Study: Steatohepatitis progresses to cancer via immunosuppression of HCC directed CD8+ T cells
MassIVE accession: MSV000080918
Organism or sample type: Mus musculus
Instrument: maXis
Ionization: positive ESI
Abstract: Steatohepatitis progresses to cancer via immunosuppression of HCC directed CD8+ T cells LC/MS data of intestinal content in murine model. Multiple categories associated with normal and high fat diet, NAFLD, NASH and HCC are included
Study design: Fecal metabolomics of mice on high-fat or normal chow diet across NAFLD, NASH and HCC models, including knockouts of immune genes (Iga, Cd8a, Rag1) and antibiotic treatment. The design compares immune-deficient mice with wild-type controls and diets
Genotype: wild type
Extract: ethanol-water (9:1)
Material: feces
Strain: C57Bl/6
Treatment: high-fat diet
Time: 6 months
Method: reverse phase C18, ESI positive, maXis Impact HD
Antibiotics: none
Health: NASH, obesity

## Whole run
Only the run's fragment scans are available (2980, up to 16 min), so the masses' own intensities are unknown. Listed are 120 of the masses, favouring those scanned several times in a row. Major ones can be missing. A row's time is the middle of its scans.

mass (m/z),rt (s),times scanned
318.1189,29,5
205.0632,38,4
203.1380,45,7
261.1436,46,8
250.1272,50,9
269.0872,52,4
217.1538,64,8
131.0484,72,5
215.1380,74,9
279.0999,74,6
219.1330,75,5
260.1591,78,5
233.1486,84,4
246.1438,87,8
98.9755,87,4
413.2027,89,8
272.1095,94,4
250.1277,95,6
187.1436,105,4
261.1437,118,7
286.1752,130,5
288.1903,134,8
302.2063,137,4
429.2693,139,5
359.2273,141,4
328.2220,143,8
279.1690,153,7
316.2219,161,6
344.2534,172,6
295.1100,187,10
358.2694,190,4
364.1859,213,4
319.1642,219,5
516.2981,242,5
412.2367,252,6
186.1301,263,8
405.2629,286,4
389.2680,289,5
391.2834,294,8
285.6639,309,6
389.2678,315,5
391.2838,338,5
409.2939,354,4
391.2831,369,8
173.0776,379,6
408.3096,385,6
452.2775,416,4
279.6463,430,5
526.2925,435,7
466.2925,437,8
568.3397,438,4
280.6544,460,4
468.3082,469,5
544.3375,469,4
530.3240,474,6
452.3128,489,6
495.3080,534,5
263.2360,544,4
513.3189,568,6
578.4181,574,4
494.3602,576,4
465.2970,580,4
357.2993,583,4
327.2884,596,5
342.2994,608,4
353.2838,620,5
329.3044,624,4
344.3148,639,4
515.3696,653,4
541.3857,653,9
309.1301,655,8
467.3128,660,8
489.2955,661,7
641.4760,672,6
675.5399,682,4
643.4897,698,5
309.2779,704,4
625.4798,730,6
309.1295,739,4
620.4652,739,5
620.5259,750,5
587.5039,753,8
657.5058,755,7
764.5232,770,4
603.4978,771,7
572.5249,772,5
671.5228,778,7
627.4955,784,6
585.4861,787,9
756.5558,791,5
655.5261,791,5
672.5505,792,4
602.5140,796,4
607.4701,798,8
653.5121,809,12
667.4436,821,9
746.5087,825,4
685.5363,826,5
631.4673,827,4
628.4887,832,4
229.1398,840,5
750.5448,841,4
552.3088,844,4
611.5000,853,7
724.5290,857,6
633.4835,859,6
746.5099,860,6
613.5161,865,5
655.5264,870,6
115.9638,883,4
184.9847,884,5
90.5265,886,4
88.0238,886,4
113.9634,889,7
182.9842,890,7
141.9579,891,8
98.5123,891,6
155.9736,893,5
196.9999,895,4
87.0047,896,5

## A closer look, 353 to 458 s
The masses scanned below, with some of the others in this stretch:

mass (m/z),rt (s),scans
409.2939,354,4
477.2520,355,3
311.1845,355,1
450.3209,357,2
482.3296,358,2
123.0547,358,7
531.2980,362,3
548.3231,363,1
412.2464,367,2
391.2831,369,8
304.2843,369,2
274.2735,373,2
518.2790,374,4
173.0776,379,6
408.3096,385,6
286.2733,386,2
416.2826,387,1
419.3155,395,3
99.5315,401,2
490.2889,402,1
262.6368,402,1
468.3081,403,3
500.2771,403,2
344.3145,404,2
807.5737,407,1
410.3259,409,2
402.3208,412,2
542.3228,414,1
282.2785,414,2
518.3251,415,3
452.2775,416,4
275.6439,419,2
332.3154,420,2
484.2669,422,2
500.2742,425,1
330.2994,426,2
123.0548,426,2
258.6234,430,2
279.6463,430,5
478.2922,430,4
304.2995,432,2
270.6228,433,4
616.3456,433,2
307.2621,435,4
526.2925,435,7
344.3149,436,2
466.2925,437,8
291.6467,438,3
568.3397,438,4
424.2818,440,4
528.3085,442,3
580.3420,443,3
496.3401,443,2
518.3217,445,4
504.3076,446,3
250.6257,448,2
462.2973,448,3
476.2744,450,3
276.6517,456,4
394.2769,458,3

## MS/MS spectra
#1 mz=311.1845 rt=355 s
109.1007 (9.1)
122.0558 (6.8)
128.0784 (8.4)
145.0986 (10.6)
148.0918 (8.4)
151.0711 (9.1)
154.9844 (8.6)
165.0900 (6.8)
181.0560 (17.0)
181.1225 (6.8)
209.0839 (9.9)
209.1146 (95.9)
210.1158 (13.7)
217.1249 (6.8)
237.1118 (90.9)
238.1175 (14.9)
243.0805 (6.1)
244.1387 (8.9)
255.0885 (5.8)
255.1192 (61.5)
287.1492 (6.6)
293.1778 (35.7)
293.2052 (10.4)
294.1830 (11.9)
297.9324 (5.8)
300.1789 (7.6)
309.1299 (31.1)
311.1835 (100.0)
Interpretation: Best ion formula, uncertain: C17H27O5+. Much of the strong signal is not assigned to this ion.

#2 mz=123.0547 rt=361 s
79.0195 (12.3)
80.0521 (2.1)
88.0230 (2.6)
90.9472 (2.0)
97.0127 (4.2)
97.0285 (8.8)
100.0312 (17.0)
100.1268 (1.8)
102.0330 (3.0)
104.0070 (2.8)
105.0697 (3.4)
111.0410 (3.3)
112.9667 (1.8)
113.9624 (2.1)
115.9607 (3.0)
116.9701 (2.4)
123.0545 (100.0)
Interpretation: Best ion formula, uncertain: C6H7N2O+. A better scan would help confirm this.

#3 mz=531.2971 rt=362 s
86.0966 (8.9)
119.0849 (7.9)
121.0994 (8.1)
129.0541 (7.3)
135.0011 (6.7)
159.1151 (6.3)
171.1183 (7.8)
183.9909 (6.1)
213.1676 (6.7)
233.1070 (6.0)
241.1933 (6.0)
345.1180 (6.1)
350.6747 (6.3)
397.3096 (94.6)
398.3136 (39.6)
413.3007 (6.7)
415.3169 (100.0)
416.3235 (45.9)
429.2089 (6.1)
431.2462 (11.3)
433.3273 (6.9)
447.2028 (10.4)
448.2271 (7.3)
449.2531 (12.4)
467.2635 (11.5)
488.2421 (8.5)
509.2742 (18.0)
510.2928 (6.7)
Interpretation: The ion is C27H47O8S+. Much of the strong signal is not assigned to this ion.

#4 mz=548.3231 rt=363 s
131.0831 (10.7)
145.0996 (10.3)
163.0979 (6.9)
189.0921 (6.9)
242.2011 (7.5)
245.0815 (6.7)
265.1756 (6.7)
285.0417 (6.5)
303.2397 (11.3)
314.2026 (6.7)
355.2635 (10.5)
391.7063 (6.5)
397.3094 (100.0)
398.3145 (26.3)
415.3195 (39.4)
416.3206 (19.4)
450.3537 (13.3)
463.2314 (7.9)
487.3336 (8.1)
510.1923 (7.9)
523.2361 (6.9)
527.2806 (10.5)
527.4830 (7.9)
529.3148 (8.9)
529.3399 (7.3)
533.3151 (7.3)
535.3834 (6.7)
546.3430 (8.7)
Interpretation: Best ion formula, uncertain: C27H50NO8S+. Confidence 0.57.
Annotated peaks:
463.2314 = C22H39O8S+ loss of C5H11N
415.3195 = C24H47O3S+ loss of C3H3NO5
397.3094 = C24H45O2S+ loss of C3H5NO6
285.0417 = C12H13O6S+
145.0996 = C11H13+

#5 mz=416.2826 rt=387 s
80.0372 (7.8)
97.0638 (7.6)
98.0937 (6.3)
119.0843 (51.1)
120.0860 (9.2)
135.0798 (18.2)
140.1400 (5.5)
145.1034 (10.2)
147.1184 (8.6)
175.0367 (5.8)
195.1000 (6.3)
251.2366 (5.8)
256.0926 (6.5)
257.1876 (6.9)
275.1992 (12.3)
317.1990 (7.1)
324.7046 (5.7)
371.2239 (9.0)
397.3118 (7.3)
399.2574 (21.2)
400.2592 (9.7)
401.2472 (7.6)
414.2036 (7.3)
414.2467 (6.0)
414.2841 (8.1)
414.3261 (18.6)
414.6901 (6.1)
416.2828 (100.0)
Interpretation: Mass differences fit NH3 to 399.2574, C2H7N to 371.2239. Formula: undetermined. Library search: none.

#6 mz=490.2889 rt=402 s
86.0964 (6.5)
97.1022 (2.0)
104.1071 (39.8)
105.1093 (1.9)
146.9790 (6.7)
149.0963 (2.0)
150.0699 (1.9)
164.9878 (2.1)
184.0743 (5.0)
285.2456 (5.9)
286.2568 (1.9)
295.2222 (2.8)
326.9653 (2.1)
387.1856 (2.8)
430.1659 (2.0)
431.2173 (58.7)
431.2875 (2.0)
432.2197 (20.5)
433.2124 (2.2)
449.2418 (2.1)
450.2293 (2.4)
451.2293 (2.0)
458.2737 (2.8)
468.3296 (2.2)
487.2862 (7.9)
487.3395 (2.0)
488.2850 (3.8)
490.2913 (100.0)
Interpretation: C22H46NO7P, [M+Na]+: LPC 14:0 or an isomer (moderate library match).
Annotated peaks:
490.2913 = C22H46NNaO7P+ (precursor)
431.2173 = C19H37NaO7P+ loss of C3H9N
104.1071 = C5H14NO+
86.0964 = C5H12N+

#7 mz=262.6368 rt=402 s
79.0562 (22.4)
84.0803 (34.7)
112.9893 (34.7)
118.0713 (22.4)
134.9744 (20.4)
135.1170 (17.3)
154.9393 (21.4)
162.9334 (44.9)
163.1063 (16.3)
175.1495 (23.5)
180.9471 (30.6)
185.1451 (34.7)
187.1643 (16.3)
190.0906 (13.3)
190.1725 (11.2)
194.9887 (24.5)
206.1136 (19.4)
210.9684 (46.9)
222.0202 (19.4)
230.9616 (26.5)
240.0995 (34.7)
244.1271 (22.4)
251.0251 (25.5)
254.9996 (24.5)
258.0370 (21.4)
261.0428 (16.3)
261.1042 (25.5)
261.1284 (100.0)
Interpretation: Formula: undetermined. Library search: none.

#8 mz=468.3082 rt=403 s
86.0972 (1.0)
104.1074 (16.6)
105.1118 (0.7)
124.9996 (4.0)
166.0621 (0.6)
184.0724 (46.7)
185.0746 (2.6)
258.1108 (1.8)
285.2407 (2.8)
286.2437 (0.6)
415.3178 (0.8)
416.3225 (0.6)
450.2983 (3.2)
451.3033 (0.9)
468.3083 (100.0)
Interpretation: Comes out with scan 6, and together they fit one molecule, C22H46NO7P, as [M+Na]+ there and [M+H]+ here. Lipid: LPC 14:0 (C22H46NO7P, [M+H]+). The spectrum gives chain length, not branching or attachment site.
Annotated peaks:
468.3083 = C22H47NO7P+ (precursor)
450.2983 = C22H45NO6P+ loss of H2O
285.2407 = C17H33O3+ loss of C5H14NO4P
184.0724 = C5H15NO4P+
124.9996 = C2H6O4P+
104.1074 = C5H14NO+

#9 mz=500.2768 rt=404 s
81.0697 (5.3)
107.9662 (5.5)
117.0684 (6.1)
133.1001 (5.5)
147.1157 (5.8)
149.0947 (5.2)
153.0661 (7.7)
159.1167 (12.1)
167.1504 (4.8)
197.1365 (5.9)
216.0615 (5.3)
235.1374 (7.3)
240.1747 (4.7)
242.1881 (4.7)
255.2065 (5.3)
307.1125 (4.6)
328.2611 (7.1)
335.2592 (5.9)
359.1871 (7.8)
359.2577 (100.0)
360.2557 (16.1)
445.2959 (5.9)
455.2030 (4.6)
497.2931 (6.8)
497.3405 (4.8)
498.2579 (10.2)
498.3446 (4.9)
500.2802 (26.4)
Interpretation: Level 3: LPE 20:5 | C25H42NO7P | [M+H]+. Double-bond position and branching are not determined.
Annotated peaks:
500.2802 = C25H43NO7P+ (precursor)
359.2577 = C23H35O3+ loss of C2H8NO4P
328.2611 = C22H34NO+ loss of C3H9O6P
242.1881 = C17H24N+
240.1747 = C17H22N+
216.0615 = C5H15NO6P+
159.1167 = C12H15+
153.0661 = C5H14O3P+
149.0947 = C10H13O+
147.1157 = C11H15+
133.1001 = C10H13+
117.0684 = C9H9+
81.0697 = C6H9+

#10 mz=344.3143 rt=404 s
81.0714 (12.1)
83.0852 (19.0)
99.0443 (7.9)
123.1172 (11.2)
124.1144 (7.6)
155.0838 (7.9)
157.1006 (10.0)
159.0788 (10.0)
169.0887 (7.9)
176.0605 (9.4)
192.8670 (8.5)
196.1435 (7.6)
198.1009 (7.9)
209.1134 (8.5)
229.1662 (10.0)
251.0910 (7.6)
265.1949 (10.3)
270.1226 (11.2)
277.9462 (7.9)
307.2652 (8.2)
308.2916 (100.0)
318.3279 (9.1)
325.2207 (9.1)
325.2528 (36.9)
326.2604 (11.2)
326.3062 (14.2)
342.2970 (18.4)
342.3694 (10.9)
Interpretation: The ion is C20H42NO3+. Confidence 0.96.
Annotated peaks:
326.3062 = C20H40NO2+ loss of H2O
308.2916 = C20H38NO+ loss of 2 H2O
123.1172 = C9H15+
99.0443 = C5H7O2+
83.0852 = C6H11+

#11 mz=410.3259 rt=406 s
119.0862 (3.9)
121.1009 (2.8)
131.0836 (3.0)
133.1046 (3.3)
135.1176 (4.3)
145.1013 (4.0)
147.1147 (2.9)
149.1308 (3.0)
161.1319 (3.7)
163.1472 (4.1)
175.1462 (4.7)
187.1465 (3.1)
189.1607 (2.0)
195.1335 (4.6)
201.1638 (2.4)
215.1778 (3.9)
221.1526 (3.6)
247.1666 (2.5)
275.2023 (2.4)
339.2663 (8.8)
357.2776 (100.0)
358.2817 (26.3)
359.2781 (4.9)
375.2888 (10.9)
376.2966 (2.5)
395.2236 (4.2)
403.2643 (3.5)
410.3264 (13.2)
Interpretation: [M+NH4]+ of C24H40O4: ChenoDeoxyCholic acid, CC(CCC(=O)O)C1CCC2C3C(O)CC4CC(O)CCC4(C)C3CCC12C, or an isomer much like it. Confidence 0.92.
Annotated peaks:
410.3264 = C24H44NO4+ (precursor)
375.2888 = C24H39O3+ loss of H2O + NH3
357.2776 = C24H37O2+ loss of 2 H2O + NH3
339.2663 = C24H35O+
175.1462 = C13H19+
163.1472 = C12H19+
135.1176 = C10H15+

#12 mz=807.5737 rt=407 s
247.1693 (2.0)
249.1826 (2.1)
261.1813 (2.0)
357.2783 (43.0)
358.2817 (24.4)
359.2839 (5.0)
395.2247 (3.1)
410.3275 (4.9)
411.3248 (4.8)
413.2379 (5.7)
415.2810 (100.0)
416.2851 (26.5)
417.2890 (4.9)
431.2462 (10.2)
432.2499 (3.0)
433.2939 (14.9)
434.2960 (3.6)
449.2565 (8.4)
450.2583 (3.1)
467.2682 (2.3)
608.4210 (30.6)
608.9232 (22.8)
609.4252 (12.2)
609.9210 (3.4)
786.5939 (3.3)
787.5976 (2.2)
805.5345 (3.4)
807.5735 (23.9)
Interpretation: Elutes with scan 11, and together they fit one molecule, C24H40O4, as [M+NH4]+ there and [2M+Na]+ here. The ion is then C48H80NaO8+.

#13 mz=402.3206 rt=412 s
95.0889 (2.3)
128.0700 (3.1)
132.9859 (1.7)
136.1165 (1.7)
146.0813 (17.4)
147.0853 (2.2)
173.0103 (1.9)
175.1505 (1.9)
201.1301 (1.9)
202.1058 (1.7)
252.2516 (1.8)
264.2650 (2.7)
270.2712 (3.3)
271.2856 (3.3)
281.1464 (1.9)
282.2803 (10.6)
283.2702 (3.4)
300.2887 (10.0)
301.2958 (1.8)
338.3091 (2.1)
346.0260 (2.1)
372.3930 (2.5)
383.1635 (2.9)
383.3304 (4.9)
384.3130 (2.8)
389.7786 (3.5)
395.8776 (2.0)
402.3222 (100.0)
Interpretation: Best ion formula, uncertain: C22H44NO5+. Confidence 0.59.
Annotated peaks:
402.3222 = C22H44NO5+ (precursor)
384.3130 = C22H42NO4+ loss of H2O
300.2887 = C18H38NO2+ loss of C4H6O3
282.2803 = C18H36NO+ loss of C4H8O4
202.1058 = C9H16NO4+
146.0813 = C6H12NO3+
128.0700 = C6H10NO2+

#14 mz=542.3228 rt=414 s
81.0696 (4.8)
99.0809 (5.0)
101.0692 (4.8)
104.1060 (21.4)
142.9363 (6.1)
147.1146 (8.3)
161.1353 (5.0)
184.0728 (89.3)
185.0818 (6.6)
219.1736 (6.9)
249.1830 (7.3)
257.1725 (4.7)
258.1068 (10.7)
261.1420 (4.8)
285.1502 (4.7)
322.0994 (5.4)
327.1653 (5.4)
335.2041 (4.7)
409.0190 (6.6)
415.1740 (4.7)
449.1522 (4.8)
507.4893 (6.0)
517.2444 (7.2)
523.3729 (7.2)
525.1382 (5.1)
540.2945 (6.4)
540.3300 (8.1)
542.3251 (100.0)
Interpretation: Level 3: LPC 20:5 | C28H48NO7P | [M+H]+. The chain is known only by its carbons and double bonds.
Annotated peaks:
542.3251 = C28H49NO7P+ (precursor)
257.1725 = C14H25O4+
249.1830 = C16H25O2+
219.1736 = C15H23O+
185.0818 = C9H13O4+
184.0728 = C5H15NO4P+
104.1060 = C5H14NO+
99.0809 = C6H11O+
81.0696 = C6H9+

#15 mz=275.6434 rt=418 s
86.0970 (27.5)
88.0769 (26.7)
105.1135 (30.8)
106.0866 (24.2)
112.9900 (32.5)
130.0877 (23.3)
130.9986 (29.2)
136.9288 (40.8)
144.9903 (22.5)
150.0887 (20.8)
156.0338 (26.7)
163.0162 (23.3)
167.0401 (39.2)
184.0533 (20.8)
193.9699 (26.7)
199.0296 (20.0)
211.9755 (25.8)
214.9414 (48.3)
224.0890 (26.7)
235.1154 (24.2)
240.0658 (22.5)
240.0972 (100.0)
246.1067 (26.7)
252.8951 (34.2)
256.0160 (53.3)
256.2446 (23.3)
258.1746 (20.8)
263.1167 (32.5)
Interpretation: Formula: undetermined. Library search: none.

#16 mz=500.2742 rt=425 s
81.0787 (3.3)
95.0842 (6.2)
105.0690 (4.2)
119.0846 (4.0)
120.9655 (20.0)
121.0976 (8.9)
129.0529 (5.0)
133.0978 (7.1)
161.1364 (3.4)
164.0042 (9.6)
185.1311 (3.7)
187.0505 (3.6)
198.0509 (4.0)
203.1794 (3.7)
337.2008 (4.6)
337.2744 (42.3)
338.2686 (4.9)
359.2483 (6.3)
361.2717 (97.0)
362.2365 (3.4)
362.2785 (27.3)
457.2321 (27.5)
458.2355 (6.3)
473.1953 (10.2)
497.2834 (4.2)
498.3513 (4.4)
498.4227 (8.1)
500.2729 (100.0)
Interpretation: A weak lead: LPE 18:2, C23H44NO7P, [M+Na]+. Confidence 0.55.
Annotated peaks:
500.2729 = C23H44NNaO7P+ (precursor)
457.2321 = C21H39NaO7P+ loss of C2H5N
361.2717 = C21H38NaO3+ loss of C2H6NO4P
337.2744 = C21H37O3+ loss of C2H7NNaO4P
119.0846 = C9H11+
105.0690 = C8H9+

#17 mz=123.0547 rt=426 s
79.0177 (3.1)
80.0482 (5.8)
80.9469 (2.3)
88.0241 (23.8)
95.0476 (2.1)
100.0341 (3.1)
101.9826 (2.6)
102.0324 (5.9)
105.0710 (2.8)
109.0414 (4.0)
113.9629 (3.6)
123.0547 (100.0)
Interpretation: Best ion formula, uncertain: C6H7N2O+.

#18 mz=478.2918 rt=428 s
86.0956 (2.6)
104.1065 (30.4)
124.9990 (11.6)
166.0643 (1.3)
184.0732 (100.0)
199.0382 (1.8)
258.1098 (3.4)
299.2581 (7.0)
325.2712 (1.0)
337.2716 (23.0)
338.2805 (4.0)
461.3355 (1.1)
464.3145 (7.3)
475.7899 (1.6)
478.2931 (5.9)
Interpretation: Comes out with scan 16, and the two masses fit one molecule, C23H44NO7P, as [M+Na]+ there and [M+H]+ here. The ion is then C23H45NO7P+.
Annotated peaks:
478.2931 = C23H45NO7P+ (precursor)
338.2805 = C17H41NO3P+ loss of C6H4O4
337.2716 = C21H37O3+ loss of C2H8NO4P
299.2581 = C18H35O3+ loss of C5H10NO4P
184.0732 = C5H15NO4P+
124.9990 = C2H6O4P+
104.1065 = C5H14NO+

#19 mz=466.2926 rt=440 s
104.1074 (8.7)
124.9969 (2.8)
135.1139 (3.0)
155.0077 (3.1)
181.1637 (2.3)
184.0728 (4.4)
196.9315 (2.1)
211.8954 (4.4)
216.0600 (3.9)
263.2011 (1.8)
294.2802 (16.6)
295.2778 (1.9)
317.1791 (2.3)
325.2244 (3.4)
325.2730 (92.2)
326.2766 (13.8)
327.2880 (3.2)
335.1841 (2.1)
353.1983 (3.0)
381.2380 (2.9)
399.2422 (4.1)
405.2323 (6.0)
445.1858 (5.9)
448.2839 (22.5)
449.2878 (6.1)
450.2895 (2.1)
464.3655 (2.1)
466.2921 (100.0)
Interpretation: [M+H]+ of LPE 17:1, C22H44NO7P (rule-based lipid annotation).
Annotated peaks:
466.2921 = C22H45NO7P+ (precursor)
448.2839 = C22H43NO6P+ loss of H2O
325.2730 = C20H37O3+ loss of C2H8NO4P
294.2802 = C19H36NO+ loss of C3H9O6P

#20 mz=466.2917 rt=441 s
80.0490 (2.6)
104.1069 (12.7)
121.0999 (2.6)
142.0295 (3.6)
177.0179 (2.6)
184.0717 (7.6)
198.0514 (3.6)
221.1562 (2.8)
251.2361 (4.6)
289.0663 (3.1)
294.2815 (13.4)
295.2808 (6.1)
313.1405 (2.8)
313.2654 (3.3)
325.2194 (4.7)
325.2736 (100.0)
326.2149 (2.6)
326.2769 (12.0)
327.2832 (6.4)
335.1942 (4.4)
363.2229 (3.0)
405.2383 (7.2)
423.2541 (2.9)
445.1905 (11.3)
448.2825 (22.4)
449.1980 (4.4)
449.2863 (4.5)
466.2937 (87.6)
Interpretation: The ion is C22H45NO7P+. Confidence 1.00.
Annotated peaks:
466.2937 = C22H45NO7P+ (precursor)
448.2825 = C22H43NO6P+ loss of H2O
405.2383 = C20H38O6P+ loss of C2H7NO
325.2736 = C20H37O3+ loss of C2H8NO4P
251.2361 = C17H31O+
184.0717 = C5H15NO4P+
104.1069 = C5H14NO+

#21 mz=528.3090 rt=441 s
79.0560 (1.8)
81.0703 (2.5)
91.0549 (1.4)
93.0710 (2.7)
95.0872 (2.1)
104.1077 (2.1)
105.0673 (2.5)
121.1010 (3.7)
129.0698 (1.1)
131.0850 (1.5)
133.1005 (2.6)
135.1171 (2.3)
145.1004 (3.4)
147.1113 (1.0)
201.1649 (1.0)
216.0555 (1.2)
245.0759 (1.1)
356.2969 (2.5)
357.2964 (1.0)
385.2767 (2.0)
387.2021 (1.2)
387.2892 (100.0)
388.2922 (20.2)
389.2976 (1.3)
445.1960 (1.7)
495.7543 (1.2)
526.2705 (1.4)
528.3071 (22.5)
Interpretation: Level 3: LPE 22:5 | C27H46NO7P | [M+H]+.
Annotated peaks:
528.3071 = C27H47NO7P+ (precursor)
387.2892 = C25H39O3+ loss of C2H8NO4P

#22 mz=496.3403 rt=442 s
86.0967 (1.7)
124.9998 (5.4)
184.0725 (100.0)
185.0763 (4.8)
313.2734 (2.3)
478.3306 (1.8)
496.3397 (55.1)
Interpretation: The ion is C24H51NO7P+. Confidence 0.99.
Annotated peaks:
496.3397 = C24H51NO7P+ (precursor)
184.0725 = C5H15NO4P+
124.9998 = C2H6O4P+

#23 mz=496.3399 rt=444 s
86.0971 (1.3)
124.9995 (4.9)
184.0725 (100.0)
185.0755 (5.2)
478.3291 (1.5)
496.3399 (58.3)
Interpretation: The ion is C24H51NO7P+. Confidence 0.99. Class: Glycerophospholipids.
Annotated peaks:
496.3399 = C24H51NO7P+ (precursor)
184.0725 = C5H15NO4P+
124.9995 = C2H6O4P+

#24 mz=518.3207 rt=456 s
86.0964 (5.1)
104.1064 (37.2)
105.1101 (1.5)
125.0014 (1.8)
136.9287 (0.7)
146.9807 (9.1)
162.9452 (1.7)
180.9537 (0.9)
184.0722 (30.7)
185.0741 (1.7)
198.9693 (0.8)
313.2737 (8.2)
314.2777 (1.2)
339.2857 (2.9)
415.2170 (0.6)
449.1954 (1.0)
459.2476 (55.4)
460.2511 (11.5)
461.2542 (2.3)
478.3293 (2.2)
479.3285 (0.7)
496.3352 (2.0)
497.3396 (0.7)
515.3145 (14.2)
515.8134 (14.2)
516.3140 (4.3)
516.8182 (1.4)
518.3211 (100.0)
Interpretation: Tentative: LPC 16:0 (C24H50NO7P, [M+Na]+).
Annotated peaks:
518.3211 = C24H50NNaO7P+ (precursor)
459.2476 = C21H41NaO7P+ loss of C3H9N
313.2737 = C19H37O3+
146.9807 = C2H5NaO4P+
104.1064 = C5H14NO+
86.0964 = C5H12N+

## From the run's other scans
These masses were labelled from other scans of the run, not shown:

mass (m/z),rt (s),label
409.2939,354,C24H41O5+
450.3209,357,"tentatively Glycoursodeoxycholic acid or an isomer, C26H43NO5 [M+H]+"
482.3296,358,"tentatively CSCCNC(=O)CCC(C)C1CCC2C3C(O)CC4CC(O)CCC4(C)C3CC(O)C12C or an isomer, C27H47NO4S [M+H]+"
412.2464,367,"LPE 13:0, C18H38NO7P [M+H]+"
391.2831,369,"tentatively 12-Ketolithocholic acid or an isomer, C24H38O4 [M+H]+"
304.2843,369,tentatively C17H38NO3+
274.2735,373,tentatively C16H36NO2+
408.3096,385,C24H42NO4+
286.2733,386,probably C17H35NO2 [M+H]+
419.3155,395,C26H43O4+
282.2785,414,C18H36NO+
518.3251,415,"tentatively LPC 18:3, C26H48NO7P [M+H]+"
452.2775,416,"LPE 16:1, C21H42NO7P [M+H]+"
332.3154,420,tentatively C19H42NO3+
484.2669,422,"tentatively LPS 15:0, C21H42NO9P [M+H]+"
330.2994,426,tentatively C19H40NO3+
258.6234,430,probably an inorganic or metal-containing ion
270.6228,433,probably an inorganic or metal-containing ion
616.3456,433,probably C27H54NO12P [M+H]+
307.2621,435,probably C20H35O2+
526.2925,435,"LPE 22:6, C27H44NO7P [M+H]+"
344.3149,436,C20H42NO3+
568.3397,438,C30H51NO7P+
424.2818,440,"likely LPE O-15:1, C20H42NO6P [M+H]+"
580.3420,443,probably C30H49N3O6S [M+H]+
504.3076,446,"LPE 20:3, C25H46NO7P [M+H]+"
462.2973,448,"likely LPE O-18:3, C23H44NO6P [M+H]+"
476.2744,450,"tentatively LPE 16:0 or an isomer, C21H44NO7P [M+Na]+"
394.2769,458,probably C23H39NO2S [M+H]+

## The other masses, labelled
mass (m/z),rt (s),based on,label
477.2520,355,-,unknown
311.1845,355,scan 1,tentatively C17H27O5+ (the spectrum may be mixed)
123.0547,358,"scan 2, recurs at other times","tentatively C6H7N2O+ (perhaps background, or a peak's tail)"
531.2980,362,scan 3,probably C27H47O8S+ (the spectrum may be mixed)
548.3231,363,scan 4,tentatively C27H50NO8S+
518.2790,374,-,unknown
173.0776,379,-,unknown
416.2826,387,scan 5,unknown
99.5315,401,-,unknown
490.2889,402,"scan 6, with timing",probably [M+Na]+ of the molecule that gives 468.3081 (LPC 14:0)
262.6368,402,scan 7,unknown
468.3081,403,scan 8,"LPC 14:0, C22H46NO7P [M+H]+"
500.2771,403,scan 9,"LPE 20:5, C25H42NO7P [M+H]+"
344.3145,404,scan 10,C20H42NO3+
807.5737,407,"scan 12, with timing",probably [2M+Na]+ of the molecule that gives 410.3259 (ChenoDeoxyCholic acid or an isomer)
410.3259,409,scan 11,"ChenoDeoxyCholic acid or an isomer, C24H40O4 [M+NH4]+"
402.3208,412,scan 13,tentatively C22H44NO5+
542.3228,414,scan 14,"LPC 20:5, C28H48NO7P [M+H]+"
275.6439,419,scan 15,unknown
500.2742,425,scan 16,"tentatively LPE 18:2, C23H44NO7P [M+Na]+"
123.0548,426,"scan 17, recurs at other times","tentatively C6H7N2O+ (perhaps background, or a peak's tail)"
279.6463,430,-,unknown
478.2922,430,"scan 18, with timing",probably [M+H]+ of the molecule that gives 500.2742 (tentatively LPE 18:2)
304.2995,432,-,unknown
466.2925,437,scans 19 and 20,"LPE 17:1, C22H44NO7P [M+H]+"
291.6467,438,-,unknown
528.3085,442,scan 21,"LPE 22:5, C27H46NO7P [M+H]+"
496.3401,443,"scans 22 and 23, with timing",probably [M+H]+ of the molecule that gives 518.3217 (tentatively LPC 16:0 or an isomer)
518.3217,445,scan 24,"tentatively LPC 16:0 or an isomer, C24H50NO7P [M+Na]+"
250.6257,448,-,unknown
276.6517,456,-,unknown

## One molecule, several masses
- At 403 s, 2 masses probably come from one molecule, LPC 14:0 (C22H46NO7P): 468.3081 [M+H]+ and 490.2889 [M+Na]+.
- At 409 s, 2 masses probably come from one molecule, ChenoDeoxyCholic acid or an isomer (C24H40O4): 410.3259 [M+NH4]+ and 807.5737 [2M+Na]+.
- At 425 s, 2 masses probably come from one molecule, tentatively LPE 18:2 (C23H44NO7P): 500.2742 [M+Na]+ and 478.2922 [M+H]+.
- At 445 s, 2 masses probably come from one molecule, tentatively LPC 16:0 or an isomer (C24H50NO7P): 518.3217 [M+Na]+ and 496.3401 [M+H]+.